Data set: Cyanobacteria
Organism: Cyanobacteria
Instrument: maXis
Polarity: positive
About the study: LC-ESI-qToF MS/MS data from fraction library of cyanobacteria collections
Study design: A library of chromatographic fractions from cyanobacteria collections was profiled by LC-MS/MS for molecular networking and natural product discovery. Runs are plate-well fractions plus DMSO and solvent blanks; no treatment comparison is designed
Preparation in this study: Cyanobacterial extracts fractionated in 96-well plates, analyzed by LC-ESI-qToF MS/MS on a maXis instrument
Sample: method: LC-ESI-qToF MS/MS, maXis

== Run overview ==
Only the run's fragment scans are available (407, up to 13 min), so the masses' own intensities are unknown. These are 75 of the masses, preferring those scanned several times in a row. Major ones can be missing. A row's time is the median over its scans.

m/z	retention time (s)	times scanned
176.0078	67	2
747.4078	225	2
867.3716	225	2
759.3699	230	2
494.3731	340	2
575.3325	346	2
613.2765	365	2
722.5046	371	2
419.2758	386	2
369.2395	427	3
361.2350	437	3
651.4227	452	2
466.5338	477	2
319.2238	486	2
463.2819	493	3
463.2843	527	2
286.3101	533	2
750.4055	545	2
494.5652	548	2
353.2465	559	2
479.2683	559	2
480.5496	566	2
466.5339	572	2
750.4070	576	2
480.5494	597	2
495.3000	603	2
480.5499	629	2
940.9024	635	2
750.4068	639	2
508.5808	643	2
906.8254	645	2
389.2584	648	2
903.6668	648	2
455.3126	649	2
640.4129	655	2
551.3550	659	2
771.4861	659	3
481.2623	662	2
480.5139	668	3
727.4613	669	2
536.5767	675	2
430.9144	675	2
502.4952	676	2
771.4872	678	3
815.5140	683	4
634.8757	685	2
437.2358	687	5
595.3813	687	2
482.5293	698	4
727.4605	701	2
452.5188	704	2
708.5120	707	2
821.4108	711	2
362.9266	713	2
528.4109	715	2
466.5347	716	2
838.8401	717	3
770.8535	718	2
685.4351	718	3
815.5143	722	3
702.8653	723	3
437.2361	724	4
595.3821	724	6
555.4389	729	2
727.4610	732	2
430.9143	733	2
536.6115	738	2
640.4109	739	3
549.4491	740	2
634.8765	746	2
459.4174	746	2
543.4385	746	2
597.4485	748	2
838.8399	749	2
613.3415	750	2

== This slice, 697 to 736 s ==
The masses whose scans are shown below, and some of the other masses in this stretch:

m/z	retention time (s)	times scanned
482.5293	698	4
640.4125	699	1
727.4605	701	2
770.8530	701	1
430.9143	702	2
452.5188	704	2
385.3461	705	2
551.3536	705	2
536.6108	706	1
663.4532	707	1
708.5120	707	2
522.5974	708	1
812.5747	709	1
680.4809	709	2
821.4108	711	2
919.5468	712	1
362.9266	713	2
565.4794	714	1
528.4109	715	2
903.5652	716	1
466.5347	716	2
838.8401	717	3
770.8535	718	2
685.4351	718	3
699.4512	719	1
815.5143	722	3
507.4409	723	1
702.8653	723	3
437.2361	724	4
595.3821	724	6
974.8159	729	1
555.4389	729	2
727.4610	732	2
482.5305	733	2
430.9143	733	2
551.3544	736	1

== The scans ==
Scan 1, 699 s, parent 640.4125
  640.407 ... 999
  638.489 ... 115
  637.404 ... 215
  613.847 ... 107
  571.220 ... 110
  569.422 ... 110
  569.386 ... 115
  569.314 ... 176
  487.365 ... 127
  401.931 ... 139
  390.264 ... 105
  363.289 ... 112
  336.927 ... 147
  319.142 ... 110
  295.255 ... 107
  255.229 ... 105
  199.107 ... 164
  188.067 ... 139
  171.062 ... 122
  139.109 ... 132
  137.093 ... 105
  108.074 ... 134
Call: Ion formula probably C33H60NaO10+. What was isolated is the M+1 isotope of that ion.

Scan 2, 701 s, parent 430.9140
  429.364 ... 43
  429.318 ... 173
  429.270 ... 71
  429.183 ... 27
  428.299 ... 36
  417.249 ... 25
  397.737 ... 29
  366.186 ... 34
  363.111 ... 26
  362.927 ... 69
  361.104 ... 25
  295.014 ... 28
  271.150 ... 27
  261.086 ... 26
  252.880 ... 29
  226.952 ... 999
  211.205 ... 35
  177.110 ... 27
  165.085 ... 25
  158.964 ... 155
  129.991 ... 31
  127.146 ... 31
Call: Likely salt cluster ion.

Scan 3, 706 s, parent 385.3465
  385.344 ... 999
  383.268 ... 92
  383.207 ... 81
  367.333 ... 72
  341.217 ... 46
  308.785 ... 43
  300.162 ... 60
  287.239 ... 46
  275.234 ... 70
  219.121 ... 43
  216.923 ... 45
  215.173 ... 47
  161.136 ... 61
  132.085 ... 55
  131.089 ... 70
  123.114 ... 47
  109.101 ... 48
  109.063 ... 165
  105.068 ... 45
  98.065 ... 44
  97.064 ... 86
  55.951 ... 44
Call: Ion formula probably C27H45O+.

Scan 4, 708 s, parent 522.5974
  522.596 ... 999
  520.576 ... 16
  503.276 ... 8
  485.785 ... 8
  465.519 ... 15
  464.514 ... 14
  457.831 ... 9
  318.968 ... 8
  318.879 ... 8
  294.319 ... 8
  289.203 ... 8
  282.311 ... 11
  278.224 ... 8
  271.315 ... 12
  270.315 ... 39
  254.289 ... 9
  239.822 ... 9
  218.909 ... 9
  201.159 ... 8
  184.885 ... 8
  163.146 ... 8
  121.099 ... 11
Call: Ion formula probably C36H76N+.

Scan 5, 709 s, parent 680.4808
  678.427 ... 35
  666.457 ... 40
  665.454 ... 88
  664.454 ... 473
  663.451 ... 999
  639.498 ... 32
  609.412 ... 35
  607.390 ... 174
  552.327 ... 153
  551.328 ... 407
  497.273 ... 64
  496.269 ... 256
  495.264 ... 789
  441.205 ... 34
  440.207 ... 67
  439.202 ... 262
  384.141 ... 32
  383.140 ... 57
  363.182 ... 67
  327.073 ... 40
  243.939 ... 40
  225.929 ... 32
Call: Ion formula probably C42H67NO4P+. Class: Organic phosphoric acids and derivatives.
Assigned peaks:
  383.140 C22H24O4P+
  439.202 C26H32O4P+
  495.264 C30H40O4P+
  551.328 C34H48O4P+
  552.327 C33H47NO4P+
  607.390 C38H56O4P+ loss of C4H11N
  663.451 C42H64O4P+ loss of NH3

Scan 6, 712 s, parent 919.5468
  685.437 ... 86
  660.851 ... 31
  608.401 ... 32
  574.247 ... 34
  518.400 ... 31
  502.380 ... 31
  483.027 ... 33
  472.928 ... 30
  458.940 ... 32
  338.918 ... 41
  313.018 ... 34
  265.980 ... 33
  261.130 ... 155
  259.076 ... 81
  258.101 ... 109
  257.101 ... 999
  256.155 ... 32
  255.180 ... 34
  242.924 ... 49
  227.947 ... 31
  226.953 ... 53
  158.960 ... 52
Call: Ion formula probably C47H85O13P2+. This scan alone may not settle the call.
Assigned peaks:
  158.960 CH5O5P2+
  257.101 C12H17O6+
  261.130 C19H17O+

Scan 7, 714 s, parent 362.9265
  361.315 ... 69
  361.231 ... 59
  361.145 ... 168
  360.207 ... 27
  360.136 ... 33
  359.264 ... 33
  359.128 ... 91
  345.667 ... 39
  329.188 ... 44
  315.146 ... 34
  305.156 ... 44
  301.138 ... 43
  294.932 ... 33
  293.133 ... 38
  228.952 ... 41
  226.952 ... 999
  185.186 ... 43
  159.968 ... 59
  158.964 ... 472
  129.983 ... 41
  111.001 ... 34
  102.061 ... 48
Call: Likely salt cluster ion.

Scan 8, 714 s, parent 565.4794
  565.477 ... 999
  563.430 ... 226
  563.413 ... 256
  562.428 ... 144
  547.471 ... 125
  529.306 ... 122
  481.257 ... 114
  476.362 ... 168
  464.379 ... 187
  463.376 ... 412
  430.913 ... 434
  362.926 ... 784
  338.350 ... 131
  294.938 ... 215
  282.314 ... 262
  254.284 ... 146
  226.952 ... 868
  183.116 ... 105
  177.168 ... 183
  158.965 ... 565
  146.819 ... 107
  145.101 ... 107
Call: Ion formula probably C35H65O5+. This scan alone may not settle the call. Much of the strong signal is not assigned to this ion.

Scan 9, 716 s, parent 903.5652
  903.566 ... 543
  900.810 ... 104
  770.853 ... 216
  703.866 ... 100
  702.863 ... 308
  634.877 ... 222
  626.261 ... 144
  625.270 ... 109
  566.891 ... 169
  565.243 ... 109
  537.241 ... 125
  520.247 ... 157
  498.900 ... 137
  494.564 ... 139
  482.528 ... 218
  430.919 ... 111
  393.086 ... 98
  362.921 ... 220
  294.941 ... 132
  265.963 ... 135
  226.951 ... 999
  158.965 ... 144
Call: Ion formula probably C55H75N4O7+. This scan alone may not settle the call. Much of the strong signal is not assigned to this ion.

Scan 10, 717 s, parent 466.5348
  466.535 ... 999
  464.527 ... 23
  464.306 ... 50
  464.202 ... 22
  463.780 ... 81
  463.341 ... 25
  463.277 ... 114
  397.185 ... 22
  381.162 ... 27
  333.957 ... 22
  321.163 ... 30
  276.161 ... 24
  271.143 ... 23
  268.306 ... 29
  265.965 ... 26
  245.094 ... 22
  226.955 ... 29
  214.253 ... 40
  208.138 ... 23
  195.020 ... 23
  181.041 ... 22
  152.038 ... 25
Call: Ion formula probably C32H68N+. This scan alone may not settle the call.

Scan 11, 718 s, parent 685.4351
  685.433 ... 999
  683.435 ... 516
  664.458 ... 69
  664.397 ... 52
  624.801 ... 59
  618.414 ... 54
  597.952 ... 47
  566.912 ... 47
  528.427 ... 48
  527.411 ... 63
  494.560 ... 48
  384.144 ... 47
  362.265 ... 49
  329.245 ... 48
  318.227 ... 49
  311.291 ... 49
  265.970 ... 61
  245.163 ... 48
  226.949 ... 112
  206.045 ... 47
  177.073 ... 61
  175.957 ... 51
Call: The ion is C42H63NaO4P+. Another ion of the same compound would help confirm this.

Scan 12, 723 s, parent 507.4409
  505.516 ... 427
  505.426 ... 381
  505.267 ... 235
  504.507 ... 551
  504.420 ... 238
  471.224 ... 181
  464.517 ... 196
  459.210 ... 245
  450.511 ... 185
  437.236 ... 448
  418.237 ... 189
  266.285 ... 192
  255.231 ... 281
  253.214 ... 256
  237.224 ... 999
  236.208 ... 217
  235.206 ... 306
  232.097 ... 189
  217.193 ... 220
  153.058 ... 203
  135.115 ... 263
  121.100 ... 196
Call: Ion formula probably C32H59O4+.

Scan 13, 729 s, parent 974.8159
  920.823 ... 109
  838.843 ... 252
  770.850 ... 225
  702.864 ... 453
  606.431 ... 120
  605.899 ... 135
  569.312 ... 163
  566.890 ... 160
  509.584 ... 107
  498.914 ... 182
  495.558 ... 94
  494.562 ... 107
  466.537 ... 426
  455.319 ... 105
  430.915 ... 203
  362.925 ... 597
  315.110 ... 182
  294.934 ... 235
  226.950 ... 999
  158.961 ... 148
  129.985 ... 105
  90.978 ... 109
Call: Ion formula probably C63H108NO6+. Much of the strong signal is not assigned to this ion.

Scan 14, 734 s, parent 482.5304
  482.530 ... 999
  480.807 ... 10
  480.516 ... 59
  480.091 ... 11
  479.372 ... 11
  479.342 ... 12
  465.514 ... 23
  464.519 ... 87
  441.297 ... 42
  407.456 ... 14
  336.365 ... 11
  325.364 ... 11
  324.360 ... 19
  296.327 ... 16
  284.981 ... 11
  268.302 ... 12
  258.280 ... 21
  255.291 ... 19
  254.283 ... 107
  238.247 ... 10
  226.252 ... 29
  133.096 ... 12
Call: C32H68NO+; most likely C32H67NO as [M+H]+. No structure assigned. Class: Organonitrogen compounds. This scan alone may not settle the call.
Possible structures for C32H67NO [M+H]+ (probability):
  N-hexadecylhexadecan-1-amine oxide, CCCCCCCCCCCCCCCC[NH+]([O-])CCCCCCCCCCCCCCCC 24%
  not listed 76%
Assigned peaks:
  226.252 C15H32N+
  254.283 C17H36N+
  258.280 C16H36NO+
  268.302 C18H38N+
  324.360 C22H46N+
  464.519 C32H66N+ loss of H2O
  482.530 C32H68NO+ precursor

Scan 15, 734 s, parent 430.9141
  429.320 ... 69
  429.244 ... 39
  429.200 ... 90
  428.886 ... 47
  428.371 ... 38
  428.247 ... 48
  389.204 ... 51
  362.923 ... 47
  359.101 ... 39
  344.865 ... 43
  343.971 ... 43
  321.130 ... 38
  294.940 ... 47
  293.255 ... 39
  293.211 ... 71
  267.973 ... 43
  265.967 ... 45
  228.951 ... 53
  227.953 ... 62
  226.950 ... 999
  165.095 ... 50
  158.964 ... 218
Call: Likely salt cluster ion.

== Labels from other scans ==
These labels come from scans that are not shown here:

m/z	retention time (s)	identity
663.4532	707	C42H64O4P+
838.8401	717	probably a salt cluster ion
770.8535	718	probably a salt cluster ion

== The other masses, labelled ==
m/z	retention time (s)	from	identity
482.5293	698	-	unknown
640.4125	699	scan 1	perhaps an isotope peak of C33H60NaO10+
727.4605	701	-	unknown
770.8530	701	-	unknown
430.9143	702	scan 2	probably a salt cluster ion
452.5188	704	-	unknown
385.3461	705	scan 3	tentatively C27H45O+
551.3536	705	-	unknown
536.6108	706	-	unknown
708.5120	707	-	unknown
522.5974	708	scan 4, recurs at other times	tentatively C36H76N+ (perhaps background, or a peak's tail)
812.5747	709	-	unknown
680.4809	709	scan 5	tentatively C42H67NO4P+
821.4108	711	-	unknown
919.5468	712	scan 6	tentatively C47H85O13P2+
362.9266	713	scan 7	probably a salt cluster ion
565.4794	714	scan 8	tentatively C35H65O5+ (the spectrum may be mixed)
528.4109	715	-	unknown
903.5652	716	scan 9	tentatively C55H75N4O7+ (the spectrum may be mixed)
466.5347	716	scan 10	tentatively C32H68N+
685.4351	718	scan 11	probably C42H63NaO4P+
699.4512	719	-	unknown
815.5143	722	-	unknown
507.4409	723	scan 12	tentatively C32H59O4+
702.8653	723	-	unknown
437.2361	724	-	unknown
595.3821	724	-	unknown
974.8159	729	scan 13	tentatively C63H108NO6+ (the spectrum may be mixed)
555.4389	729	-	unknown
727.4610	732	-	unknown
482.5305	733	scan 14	probably C32H67NO [M+H]+
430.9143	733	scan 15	probably a salt cluster ion
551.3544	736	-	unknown